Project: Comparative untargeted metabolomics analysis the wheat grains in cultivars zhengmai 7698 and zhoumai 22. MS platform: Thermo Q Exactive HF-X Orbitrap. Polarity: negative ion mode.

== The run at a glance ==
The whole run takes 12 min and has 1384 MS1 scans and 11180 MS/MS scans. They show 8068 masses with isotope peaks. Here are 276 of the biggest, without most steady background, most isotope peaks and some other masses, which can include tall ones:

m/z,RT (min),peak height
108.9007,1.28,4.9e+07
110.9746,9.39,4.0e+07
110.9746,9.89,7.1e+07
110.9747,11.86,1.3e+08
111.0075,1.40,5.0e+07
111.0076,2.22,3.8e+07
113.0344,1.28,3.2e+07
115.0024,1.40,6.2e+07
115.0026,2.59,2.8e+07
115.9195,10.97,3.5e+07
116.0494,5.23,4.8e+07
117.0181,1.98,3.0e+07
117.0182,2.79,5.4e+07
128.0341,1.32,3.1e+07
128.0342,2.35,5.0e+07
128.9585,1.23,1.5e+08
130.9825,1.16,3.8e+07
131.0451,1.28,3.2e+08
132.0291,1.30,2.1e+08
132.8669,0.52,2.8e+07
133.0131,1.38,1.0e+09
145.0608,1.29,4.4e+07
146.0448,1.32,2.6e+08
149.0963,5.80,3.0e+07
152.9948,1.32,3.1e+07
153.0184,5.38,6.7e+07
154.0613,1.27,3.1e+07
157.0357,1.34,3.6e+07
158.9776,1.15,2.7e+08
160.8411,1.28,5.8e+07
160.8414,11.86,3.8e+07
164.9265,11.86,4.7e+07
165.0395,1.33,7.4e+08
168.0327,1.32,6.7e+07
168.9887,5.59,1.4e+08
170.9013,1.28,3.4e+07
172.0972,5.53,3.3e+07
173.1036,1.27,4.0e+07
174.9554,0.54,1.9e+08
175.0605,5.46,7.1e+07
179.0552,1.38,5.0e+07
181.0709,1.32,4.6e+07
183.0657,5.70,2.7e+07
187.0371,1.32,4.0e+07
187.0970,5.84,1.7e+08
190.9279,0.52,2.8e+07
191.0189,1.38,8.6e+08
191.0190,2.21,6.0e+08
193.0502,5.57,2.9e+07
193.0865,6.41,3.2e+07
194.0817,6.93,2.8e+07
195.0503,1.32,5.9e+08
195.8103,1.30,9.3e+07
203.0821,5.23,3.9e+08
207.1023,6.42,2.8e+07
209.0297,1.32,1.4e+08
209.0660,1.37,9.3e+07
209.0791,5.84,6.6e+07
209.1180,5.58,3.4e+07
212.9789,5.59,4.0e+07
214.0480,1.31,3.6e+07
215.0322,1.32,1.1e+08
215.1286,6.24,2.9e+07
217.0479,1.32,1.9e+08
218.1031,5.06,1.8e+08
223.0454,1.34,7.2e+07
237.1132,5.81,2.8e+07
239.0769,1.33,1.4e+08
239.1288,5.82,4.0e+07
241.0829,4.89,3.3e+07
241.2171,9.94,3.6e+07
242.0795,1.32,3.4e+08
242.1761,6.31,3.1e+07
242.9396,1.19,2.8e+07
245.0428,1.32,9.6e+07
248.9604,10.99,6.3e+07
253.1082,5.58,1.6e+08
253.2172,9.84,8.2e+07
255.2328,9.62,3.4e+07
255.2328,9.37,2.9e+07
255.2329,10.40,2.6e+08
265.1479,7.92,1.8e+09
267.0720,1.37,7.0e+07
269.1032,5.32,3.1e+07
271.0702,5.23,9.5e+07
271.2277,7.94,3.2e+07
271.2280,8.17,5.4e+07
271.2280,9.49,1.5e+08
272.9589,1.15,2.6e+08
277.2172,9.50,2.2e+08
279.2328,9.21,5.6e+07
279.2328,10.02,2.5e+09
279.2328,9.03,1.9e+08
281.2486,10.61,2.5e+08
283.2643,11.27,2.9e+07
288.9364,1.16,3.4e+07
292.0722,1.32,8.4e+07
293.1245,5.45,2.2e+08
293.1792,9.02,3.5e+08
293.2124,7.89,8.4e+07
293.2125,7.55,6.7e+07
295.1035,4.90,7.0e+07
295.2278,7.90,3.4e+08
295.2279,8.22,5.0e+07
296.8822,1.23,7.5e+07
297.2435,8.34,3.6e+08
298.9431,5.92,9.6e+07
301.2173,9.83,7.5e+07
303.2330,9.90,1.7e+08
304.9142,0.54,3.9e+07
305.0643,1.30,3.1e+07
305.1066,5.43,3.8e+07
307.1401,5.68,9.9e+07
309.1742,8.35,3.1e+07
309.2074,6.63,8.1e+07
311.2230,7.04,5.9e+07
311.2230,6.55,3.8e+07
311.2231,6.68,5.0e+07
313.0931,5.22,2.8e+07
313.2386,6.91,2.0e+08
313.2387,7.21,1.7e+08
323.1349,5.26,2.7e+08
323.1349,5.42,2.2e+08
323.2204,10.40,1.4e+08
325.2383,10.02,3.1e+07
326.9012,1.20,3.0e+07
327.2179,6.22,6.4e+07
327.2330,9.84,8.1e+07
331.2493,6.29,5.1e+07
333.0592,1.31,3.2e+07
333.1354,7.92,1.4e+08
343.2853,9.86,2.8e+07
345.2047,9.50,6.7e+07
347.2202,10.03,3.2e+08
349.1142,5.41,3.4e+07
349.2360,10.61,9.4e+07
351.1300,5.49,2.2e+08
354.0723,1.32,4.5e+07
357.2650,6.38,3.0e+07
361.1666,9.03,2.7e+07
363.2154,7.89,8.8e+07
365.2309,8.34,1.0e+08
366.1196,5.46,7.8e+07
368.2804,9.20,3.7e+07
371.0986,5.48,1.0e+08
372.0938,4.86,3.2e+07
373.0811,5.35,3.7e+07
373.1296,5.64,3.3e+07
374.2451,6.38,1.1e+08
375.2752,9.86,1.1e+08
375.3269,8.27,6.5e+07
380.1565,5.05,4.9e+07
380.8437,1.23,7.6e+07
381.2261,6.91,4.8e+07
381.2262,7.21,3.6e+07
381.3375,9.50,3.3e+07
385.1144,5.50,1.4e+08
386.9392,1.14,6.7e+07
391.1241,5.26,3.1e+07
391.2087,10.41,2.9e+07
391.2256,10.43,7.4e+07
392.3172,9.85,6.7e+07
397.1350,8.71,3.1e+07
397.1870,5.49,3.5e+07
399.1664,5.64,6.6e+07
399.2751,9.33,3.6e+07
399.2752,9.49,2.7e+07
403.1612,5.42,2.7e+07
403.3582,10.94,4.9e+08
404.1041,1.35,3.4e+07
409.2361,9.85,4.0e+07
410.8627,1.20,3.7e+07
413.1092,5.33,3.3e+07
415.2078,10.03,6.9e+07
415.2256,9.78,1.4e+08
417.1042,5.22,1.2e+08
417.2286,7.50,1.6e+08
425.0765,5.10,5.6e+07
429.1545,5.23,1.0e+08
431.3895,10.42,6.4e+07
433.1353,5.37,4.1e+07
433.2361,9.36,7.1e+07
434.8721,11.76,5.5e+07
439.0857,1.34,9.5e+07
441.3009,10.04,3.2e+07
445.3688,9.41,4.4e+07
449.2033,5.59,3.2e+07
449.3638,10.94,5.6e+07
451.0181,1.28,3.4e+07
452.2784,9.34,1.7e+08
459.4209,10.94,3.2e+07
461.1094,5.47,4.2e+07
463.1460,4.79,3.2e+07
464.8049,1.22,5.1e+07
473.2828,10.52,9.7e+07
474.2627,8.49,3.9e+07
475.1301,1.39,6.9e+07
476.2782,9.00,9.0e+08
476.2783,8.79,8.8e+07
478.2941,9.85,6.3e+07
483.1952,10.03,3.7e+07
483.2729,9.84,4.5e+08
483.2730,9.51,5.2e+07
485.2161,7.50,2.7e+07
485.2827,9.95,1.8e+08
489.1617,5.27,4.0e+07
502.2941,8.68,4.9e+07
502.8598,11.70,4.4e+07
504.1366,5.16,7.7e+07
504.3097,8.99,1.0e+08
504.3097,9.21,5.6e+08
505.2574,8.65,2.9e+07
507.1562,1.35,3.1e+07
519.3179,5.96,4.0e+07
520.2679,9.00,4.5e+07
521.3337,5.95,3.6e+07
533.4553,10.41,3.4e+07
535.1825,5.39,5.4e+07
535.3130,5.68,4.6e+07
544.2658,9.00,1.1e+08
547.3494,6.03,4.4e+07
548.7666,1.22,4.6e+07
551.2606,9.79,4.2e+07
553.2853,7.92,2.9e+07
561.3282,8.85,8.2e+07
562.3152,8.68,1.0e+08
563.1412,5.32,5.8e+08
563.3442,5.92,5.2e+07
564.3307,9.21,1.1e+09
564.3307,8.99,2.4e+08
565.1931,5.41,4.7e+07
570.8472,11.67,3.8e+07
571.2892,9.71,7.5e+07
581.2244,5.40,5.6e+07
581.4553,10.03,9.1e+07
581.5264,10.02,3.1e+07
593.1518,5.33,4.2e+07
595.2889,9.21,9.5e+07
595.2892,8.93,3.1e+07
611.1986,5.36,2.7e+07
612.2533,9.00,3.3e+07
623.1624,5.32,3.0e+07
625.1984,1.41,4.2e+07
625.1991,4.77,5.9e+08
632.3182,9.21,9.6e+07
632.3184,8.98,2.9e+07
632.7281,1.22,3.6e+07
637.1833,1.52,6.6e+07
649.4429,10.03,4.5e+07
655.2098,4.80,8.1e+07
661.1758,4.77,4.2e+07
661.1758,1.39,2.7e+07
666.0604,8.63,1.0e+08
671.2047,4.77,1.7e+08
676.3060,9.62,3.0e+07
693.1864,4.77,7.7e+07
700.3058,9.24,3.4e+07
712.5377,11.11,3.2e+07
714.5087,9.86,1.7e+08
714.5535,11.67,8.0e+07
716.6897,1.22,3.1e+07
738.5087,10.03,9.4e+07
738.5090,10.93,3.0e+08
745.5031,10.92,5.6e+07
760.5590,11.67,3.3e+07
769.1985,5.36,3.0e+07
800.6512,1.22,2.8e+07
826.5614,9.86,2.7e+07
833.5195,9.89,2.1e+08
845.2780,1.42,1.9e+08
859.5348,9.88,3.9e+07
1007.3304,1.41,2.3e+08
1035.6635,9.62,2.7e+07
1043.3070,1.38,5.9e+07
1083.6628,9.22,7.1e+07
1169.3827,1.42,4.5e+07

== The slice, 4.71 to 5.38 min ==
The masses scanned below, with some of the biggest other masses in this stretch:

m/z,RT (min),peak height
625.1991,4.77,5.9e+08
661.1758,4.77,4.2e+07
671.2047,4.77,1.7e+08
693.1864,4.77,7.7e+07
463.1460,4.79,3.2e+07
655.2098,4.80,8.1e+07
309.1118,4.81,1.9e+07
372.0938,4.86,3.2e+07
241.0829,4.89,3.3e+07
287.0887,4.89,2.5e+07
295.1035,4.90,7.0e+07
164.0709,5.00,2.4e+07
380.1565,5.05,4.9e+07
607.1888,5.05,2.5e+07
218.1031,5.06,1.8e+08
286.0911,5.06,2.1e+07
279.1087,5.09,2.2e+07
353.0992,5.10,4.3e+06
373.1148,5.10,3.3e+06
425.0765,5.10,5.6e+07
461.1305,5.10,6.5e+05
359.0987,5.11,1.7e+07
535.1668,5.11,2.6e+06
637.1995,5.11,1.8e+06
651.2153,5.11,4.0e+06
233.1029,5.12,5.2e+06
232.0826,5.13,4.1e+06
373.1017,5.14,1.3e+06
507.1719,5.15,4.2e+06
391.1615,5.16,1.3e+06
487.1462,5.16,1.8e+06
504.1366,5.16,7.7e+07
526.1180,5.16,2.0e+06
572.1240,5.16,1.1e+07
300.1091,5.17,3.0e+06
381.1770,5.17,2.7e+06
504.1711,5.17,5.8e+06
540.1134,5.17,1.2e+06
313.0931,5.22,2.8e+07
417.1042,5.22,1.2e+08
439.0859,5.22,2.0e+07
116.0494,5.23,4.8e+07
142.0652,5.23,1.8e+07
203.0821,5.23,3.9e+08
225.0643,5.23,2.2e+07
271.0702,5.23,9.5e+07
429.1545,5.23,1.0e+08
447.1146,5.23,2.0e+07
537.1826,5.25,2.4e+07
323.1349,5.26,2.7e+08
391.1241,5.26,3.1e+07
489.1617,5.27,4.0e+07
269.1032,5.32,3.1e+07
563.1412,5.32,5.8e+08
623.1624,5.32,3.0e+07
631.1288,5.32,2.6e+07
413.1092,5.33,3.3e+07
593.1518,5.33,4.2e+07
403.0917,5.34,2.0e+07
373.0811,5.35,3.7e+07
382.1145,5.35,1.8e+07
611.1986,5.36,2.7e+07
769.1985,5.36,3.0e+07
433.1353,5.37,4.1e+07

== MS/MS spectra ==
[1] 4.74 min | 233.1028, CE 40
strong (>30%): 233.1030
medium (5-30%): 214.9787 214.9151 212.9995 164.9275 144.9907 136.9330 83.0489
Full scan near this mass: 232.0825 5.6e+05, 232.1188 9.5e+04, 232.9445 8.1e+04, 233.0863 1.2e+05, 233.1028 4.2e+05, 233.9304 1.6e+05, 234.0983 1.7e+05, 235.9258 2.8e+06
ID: Likely inorganic or metal-containing ion. This scan alone may not settle the call. Confidence 0.78.

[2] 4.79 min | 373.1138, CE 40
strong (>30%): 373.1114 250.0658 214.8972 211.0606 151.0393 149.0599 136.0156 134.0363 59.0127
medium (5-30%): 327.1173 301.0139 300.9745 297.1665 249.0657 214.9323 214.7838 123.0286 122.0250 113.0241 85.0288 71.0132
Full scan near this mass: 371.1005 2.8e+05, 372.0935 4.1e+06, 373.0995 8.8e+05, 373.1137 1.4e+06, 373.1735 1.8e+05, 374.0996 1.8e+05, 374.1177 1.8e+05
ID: The ion is C16H21O10-. Confidence 1.00.
Fragment ions: m/z 59.0127 C2H3O2-; m/z 71.0132 C3H3O2-; m/z 85.0288 C4H5O2-; m/z 113.0241 C5H5O3-; m/z 123.0286 C3H7O5-; m/z 134.0363 C8H6O2-•; m/z 136.0156 C7H4O3-•; m/z 149.0599 C9H9O2-; m/z 151.0393 C8H7O3-; m/z 211.0606 C10H11O5-; m/z 373.1114 precursor

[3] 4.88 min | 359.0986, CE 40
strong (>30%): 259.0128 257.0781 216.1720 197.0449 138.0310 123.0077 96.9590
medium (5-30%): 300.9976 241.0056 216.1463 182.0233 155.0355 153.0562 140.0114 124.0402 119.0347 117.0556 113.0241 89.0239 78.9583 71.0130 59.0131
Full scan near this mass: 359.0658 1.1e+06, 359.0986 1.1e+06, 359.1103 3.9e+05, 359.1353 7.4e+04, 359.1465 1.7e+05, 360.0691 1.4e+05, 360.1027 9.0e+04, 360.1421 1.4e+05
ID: The ion is C15H19O10-. The spectrum may be mixed.

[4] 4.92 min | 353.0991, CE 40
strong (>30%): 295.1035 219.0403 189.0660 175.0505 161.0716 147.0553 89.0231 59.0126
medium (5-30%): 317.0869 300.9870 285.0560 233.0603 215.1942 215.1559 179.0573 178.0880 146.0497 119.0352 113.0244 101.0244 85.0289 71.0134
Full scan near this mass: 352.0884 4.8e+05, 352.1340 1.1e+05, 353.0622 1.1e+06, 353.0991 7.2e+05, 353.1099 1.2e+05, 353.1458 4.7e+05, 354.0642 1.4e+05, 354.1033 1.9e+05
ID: Unassigned. The spectrum may be mixed.

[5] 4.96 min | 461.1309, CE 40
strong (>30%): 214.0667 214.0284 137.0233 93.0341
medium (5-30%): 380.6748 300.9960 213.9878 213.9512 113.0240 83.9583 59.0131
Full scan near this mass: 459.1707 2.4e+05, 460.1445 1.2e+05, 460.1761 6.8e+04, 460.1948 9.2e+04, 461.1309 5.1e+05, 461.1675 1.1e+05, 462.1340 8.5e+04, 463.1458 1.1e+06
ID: The ion is C19H25O13-.

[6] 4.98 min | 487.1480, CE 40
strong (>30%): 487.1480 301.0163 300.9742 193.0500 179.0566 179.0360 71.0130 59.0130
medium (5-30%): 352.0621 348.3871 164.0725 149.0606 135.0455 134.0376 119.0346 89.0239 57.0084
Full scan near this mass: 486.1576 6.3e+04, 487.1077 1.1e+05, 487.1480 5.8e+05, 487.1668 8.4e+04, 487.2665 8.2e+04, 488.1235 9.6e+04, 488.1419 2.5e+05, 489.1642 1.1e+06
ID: Unassigned.

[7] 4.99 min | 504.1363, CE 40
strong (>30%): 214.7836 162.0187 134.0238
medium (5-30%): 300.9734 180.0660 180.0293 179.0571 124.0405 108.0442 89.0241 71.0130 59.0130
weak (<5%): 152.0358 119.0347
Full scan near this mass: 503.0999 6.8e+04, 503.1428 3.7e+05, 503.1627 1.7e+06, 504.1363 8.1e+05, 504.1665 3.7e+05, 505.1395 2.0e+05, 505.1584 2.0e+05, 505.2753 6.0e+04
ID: DIBOA + O-Hex-Hex, O=C1C(OC2OC(CO)C(OC3OC(CO)C(O)C(O)C3O)C(O)C2O)Oc2ccccc2N1O or a close isomer (C20H27NO14, [M-H]-). Confidence 0.94.
Structure candidates for C20H27NO14 [M-H]-, most likely first: DIBOA + O-Hex-Hex, O=C1C(OC2OC(CO)C(OC3OC(CO)C(O)C(O)C3O)C(O)C2O)Oc2ccccc2N1O (0.13); O=C1C(OC2OC(CO)C(O)C(OC3OC(CO)C(O)C(O)C3O)C2O)Oc2ccccc2N1O (in silico) (0.06); other (0.81)
Fragment ions: m/z 59.0130 C2H3O2-; m/z 71.0130 C3H3O2-; m/z 89.0241 C3H5O3-; m/z 108.0442 C6H6NO-; m/z 119.0347 C4H7O4-; m/z 124.0405 C6H6NO2-; m/z 134.0238 C7H4NO2-; m/z 180.0293 C8H6NO4-; m/z 180.0660 C9H10NO3-

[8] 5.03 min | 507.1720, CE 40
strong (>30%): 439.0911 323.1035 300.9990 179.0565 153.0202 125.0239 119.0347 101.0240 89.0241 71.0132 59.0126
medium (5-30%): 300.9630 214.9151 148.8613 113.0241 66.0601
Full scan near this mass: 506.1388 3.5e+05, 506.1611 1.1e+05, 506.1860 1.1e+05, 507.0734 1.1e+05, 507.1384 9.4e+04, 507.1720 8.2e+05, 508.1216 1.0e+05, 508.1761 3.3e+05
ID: The ion is C21H31O14-. Confidence 0.93.
Fragment ions: m/z 59.0126 C2H3O2-; m/z 71.0132 C3H3O2-; m/z 89.0241 C3H5O3-; m/z 101.0240 C4H5O3-; m/z 113.0241 C5H5O3-; m/z 119.0347 C4H7O4-; m/z 125.0239 C6H5O3-

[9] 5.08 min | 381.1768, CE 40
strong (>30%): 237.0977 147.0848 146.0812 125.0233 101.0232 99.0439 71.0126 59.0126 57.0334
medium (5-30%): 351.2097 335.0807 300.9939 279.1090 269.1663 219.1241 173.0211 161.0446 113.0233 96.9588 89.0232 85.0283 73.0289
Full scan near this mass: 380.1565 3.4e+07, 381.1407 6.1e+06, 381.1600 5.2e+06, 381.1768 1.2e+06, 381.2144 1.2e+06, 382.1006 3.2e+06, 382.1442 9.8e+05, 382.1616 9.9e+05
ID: The ion is C16H29O10-. Confidence 0.91.
Fragment ions: m/z 57.0334 C3H5O-; m/z 59.0126 C2H3O2-; m/z 71.0126 C3H3O2-; m/z 73.0289 C3H5O2-; m/z 85.0283 C4H5O2-; m/z 89.0232 C3H5O3-; m/z 99.0439 C5H7O2-; m/z 101.0232 C4H5O3-; m/z 113.0233 C5H5O3-; m/z 125.0233 C6H5O3-; m/z 161.0446 C6H9O5-

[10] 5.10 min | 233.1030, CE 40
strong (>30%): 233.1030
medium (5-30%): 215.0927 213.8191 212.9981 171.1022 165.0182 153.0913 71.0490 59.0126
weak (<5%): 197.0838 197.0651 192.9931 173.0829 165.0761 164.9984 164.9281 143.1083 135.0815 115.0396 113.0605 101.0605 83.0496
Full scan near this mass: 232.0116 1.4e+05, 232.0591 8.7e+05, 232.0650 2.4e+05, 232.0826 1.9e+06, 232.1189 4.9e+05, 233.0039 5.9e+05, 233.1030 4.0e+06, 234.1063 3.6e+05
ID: The ion is C10H17O6-.

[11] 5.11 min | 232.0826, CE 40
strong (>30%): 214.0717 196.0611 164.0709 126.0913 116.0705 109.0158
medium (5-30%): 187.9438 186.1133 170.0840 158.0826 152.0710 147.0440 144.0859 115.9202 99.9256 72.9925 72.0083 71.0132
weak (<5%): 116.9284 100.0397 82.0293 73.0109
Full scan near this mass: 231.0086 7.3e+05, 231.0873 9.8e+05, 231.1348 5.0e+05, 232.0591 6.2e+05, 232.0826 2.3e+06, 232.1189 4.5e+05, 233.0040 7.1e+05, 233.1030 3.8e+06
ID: The ion is C9H14NO6-. Confidence 0.91. Class: Carboxylic acids and derivatives.
Fragment ions: m/z 71.0132 C3H3O2-; m/z 72.0083 C2H2NO2-; m/z 72.9925 C2HO3-; m/z 82.0293 C4H4NO-; m/z 100.0397 C4H6NO2-; m/z 109.0158 C5H3NO2-•; m/z 116.0705 C5H10NO2-; m/z 126.0913 C7H12NO-; m/z 152.0710 C8H10NO2-; m/z 196.0611 C9H10NO4-

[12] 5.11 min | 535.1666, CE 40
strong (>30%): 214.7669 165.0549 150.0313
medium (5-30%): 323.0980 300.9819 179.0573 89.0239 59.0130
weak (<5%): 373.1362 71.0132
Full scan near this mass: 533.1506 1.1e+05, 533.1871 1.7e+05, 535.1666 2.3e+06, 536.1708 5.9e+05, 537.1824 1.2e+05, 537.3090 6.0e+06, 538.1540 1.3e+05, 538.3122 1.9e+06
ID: The ion is C22H31O15-. Confidence 1.00.
Fragment ions: m/z 59.0130 C2H3O2-; m/z 71.0132 C3H3O2-; m/z 89.0239 C3H5O3-; m/z 150.0313 C8H6O3-•; m/z 165.0549 C9H9O3-

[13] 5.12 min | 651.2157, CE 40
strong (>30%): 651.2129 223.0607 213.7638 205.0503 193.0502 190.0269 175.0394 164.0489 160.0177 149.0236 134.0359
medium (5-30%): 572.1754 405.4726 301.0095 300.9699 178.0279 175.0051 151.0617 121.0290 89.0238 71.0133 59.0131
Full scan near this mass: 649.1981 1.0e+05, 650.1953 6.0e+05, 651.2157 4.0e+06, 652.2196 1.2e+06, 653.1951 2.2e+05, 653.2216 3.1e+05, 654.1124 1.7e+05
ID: Unknown.

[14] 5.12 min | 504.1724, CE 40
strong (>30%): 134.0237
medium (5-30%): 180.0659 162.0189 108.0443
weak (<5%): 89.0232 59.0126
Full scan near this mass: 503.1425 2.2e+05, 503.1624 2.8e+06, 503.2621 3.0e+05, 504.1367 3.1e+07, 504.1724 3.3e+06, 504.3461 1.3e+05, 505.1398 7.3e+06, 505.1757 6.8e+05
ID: No annotation. The spectrum may be mixed.

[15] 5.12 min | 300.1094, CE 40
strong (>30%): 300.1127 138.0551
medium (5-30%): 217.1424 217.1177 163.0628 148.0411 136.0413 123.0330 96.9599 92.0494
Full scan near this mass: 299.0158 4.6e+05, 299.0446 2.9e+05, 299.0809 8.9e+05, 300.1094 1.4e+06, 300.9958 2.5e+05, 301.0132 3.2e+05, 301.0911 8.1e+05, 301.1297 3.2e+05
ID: Ion C13H18NO7-, likely [M-H]- of C13H19NO7; structure open. This scan alone may not settle the call. Confidence 0.93.
Structure candidates for C13H19NO7 [M-H]-, most likely first: CCC1=C(C)C(=O)N(C2OC(CO)C(O)C(O)C2O)C1=O (0.29); other (0.71)
Fragment ions: m/z 92.0494 C6H6N-; m/z 138.0551 C7H8NO2-

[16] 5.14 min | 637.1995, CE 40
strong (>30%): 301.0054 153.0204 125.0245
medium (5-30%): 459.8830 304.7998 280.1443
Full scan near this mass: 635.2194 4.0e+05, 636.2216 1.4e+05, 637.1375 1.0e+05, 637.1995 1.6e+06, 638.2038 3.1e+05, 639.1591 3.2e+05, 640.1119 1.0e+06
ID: Best ion formula, uncertain: C26H37O18-. Another ion of the same compound would help confirm this.

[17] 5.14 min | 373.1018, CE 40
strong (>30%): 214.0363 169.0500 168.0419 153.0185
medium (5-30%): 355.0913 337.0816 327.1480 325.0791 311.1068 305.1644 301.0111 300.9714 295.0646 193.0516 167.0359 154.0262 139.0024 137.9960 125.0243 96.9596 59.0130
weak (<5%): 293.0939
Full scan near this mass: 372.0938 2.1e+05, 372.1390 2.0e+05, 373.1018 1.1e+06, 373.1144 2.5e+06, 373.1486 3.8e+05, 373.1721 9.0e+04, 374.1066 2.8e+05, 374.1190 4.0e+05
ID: Best ion formula, uncertain: C16H18N2NaO7-. Another ion of the same compound would help confirm this. Confidence 0.86. The spectrum may be mixed.
Fragment ions: m/z 59.0130 C2H3O2-; m/z 125.0243 C6H5O3-; m/z 153.0185 C7H5O4-; m/z 154.0262 C8H5NNaO-; m/z 168.0419 C9H7NNaO-; m/z 169.0500 C8H9O4-; m/z 214.0363 C11H6N2O3-•; m/z 325.0791 C15H14N2NaO5-

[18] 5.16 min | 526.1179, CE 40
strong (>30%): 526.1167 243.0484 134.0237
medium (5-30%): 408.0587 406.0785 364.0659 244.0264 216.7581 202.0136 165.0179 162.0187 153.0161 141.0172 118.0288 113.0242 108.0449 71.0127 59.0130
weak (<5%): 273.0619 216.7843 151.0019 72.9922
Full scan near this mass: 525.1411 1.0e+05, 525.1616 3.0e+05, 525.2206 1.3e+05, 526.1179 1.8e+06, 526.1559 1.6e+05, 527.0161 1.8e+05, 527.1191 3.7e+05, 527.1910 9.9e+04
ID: Elutes with scan 7, and the two masses fit one molecule, C20H27NO14, as [M-H]- there and [M+Na-2H]- here. Likely DIBOA + O-Hex-Hex, O=C1C(OC2OC(CO)C(OC3OC(CO)C(O)C(O)C3O)C(O)C2O)Oc2ccccc2N1O or a close isomer (C20H27NO14, [M+Na-2H]-). Confidence 0.90. Class: Benzoxazines. Another ion of the same compound would help confirm this.
Fragment ions: m/z 59.0130 C2H3O2-; m/z 71.0127 C3H3O2-; m/z 72.9922 C2HO3-; m/z 108.0449 C6H6NO-; m/z 113.0242 C5H5O3-; m/z 118.0288 C7H4NO-; m/z 134.0237 C7H4NO2-; m/z 153.0161 C5H6NaO4-; m/z 165.0179 C8H5O4-; m/z 364.0659 C16H14NO9-; m/z 526.1167 precursor

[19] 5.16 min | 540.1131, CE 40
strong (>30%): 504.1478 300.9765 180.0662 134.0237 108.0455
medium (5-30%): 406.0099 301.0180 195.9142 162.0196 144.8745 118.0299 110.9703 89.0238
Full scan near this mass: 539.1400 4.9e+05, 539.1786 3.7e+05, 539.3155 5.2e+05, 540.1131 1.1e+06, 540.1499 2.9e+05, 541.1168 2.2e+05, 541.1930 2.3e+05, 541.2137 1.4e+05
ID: Comes out with scan 7, and together they fit one molecule, C20H27NO14, as [M-H]- there and [M+Cl]- here. Likely DIBOA + O-Hex-Hex, O=C1C(OC2OC(CO)C(OC3OC(CO)C(O)C(O)C3O)C(O)C2O)Oc2ccccc2N1O or a close isomer (C20H27NO14, [M+Cl]-). Another ion of the same compound would help confirm this. Confidence 0.89.
Fragment ions: m/z 89.0238 C3H5O3-; m/z 108.0455 C6H6NO-; m/z 118.0299 C7H4NO-; m/z 134.0237 C7H4NO2-; m/z 180.0662 C9H10NO3-; m/z 301.0180 C11H9O10-

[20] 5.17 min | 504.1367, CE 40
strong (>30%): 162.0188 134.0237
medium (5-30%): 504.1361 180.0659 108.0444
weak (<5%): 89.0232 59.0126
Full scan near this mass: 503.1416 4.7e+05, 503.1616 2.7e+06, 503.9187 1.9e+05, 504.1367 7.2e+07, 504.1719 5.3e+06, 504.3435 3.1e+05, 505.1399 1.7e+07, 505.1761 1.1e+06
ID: DIBOA + O-Hex-Hex, O=C1C(OC2OC(CO)C(OC3OC(CO)C(O)C(O)C3O)C(O)C2O)Oc2ccccc2N1O or a close isomer (C20H27NO14, [M-H]-). Confidence 0.97.
Structure candidates for C20H27NO14 [M-H]-, most likely first: DIBOA + O-Hex-Hex, O=C1C(OC2OC(CO)C(OC3OC(CO)C(O)C(O)C3O)C(O)C2O)Oc2ccccc2N1O (0.13); O=C1C(OC2OC(CO)C(O)C(OC3OC(CO)C(O)C(O)C3O)C2O)Oc2ccccc2N1O (in silico) (0.06); other (0.81)
Fragment ions: m/z 59.0126 C2H3O2-; m/z 89.0232 C3H5O3-; m/z 108.0444 C6H6NO-; m/z 134.0237 C7H4NO2-; m/z 180.0659 C9H10NO3-; m/z 504.1361 precursor

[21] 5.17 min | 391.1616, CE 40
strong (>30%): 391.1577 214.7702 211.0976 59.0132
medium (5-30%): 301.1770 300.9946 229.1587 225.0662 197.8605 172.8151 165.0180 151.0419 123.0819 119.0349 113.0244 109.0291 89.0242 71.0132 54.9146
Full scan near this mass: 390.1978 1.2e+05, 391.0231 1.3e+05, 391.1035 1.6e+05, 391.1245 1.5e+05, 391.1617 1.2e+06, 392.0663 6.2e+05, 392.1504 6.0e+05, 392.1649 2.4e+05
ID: Best ion formula, uncertain: C17H27O10-. This scan alone may not settle the call.

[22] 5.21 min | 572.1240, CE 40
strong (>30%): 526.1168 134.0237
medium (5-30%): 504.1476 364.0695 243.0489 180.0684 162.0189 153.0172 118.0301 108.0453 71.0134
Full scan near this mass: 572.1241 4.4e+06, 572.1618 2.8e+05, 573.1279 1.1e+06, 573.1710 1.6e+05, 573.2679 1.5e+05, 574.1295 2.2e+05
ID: This mass peaks at the same time as that of scan 7, and together they fit one molecule, C20H27NO14, as [M-H]- there and [M-H+HCOONa]- here. The ion is then C21H27NNaO16-.
Fragment ions: m/z 71.0134 C3H3O2-; m/z 108.0453 C6H6NO-; m/z 134.0237 C7H4NO2-; m/z 243.0489 C10H11O7-; m/z 364.0695 C9H18NO14-

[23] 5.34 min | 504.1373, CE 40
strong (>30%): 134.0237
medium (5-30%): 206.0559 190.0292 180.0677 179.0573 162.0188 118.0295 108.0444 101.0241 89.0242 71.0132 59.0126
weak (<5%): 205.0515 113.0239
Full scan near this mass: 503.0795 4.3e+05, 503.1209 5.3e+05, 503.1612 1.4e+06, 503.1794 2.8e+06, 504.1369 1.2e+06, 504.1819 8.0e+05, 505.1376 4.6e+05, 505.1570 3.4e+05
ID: DIBOA + O-Hex-Hex, O=C1C(OC2OC(CO)C(OC3OC(CO)C(O)C(O)C3O)C(O)C2O)Oc2ccccc2N1O or a close isomer (C20H27NO14, [M-H]-). Confidence 0.94.
Structure candidates for C20H27NO14 [M-H]-, most likely first: DIBOA + O-Hex-Hex, O=C1C(OC2OC(CO)C(OC3OC(CO)C(O)C(O)C3O)C(O)C2O)Oc2ccccc2N1O (0.13); O=C1C(OC2OC(CO)C(O)C(OC3OC(CO)C(O)C(O)C3O)C2O)Oc2ccccc2N1O (in silico) (0.06); other (0.81)
Fragment ions: m/z 59.0126 C2H3O2-; m/z 71.0132 C3H3O2-; m/z 89.0242 C3H5O3-; m/z 101.0241 C4H5O3-; m/z 108.0444 C6H6NO-; m/z 113.0239 C5H5O3-; m/z 118.0295 C7H4NO-; m/z 134.0237 C7H4NO2-

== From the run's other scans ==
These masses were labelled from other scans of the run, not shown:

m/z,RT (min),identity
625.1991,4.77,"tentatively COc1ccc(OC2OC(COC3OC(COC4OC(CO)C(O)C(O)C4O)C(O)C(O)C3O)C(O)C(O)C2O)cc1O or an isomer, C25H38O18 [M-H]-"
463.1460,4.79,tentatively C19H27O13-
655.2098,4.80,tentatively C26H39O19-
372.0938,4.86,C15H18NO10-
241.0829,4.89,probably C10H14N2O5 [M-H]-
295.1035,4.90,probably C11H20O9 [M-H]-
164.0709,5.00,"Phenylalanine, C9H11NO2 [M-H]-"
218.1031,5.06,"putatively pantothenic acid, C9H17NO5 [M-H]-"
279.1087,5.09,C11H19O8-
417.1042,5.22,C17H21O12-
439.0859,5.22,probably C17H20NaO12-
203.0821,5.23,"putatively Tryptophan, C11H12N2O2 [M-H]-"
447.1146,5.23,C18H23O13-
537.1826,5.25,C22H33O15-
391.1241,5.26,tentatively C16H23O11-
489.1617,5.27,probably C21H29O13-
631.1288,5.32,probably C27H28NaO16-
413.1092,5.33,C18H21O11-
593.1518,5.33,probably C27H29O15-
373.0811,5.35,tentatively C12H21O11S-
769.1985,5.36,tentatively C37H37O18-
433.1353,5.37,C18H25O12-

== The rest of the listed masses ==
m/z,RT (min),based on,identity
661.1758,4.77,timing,probably [M+Cl]- of the molecule that gives 625.1991 (C25H38O18)
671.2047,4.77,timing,probably [M+HCOO]- of the molecule that gives 625.1991 (C25H38O18)
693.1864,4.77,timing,probably [M-H+HCOONa]- of the molecule that gives 625.1991 (C25H38O18)
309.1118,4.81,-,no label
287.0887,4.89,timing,probably [M+HCOO]- of the molecule that gives 241.0829 (C10H14N2O5)
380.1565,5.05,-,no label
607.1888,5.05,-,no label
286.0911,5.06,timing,probably [M-H+HCOONa]- of the molecule that gives 218.1031 (putatively pantothenic acid)
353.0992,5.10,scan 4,no label
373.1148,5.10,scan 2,C16H21O10-
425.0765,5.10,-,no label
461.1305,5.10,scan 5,probably C19H25O13-
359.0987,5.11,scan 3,probably C15H19O10- (the spectrum may be mixed)
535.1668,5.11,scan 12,C22H31O15-
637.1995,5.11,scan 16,tentatively C26H37O18-
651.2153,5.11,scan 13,no label
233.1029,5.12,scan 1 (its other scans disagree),probably an inorganic or metal-containing ion
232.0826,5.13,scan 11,C9H14NO6-
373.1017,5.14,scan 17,tentatively C16H18N2NaO7- (the spectrum may be mixed)
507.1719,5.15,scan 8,C21H31O14-
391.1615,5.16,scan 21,tentatively C17H27O10-
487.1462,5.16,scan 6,no label
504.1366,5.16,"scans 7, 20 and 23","DIBOA + O-Hex-Hex or an isomer, C20H27NO14 [M-H]-"
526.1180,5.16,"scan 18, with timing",probably [M+Na-2H]- of the molecule that gives 504.1366 (DIBOA + O-Hex-Hex or an isomer)
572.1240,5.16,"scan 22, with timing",probably [M-H+HCOONa]- of the molecule that gives 504.1366 (DIBOA + O-Hex-Hex or an isomer)
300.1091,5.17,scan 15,probably C13H19NO7 [M-H]-
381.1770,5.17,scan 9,C16H29O10-
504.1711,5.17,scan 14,no label
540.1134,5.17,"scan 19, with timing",probably [M+Cl]- of the molecule that gives 504.1366 (DIBOA + O-Hex-Hex or an isomer)
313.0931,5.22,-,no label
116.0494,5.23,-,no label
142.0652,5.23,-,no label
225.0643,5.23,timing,probably [M+Na-2H]- of the molecule that gives 203.0821 (putatively Tryptophan)
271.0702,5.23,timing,probably [M-H+HCOONa]- of the molecule that gives 203.0821 (putatively Tryptophan)
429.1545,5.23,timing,probably [2M+Na-2H]- of the molecule that gives 203.0821 (putatively Tryptophan)
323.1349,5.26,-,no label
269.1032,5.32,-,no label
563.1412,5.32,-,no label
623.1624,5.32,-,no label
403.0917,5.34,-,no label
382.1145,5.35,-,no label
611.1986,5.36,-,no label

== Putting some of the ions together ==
- At 4.77 min, 4 masses probably come from one molecule, tentatively COc1ccc(OC2OC(COC3OC(COC4OC(CO)C(O)C(O)C4O)C(O)C(O)C3O)C(O)C(O)C2O)cc1O or an isomer (C25H38O18): 625.1991 [M-H]-, 671.2047 [M+HCOO]-, 661.1758 [M+Cl]- and 693.1864 [M-H+HCOONa]-.
- At 4.89 min, 2 masses probably come from one molecule, C10H14N2O5: 241.0829 [M-H]- and 287.0887 [M+HCOO]-.
- At 5.06 min, 2 masses probably come from one molecule, putatively pantothenic acid (C9H17NO5): 218.1031 [M-H]- and 286.0911 [M-H+HCOONa]-.
- At 5.16 min, 4 masses probably come from one molecule, DIBOA + O-Hex-Hex or an isomer (C20H27NO14): 504.1366 [M-H]-, 540.1134 [M+Cl]-, 526.1180 [M+Na-2H]- and 572.1240 [M-H+HCOONa]-.
- At 5.23 min, 4 masses probably come from one molecule, putatively Tryptophan (C11H12N2O2): 203.0821 [M-H]-, 225.0643 [M+Na-2H]-, 271.0702 [M-H+HCOONa]- and 429.1545 [2M+Na-2H]-.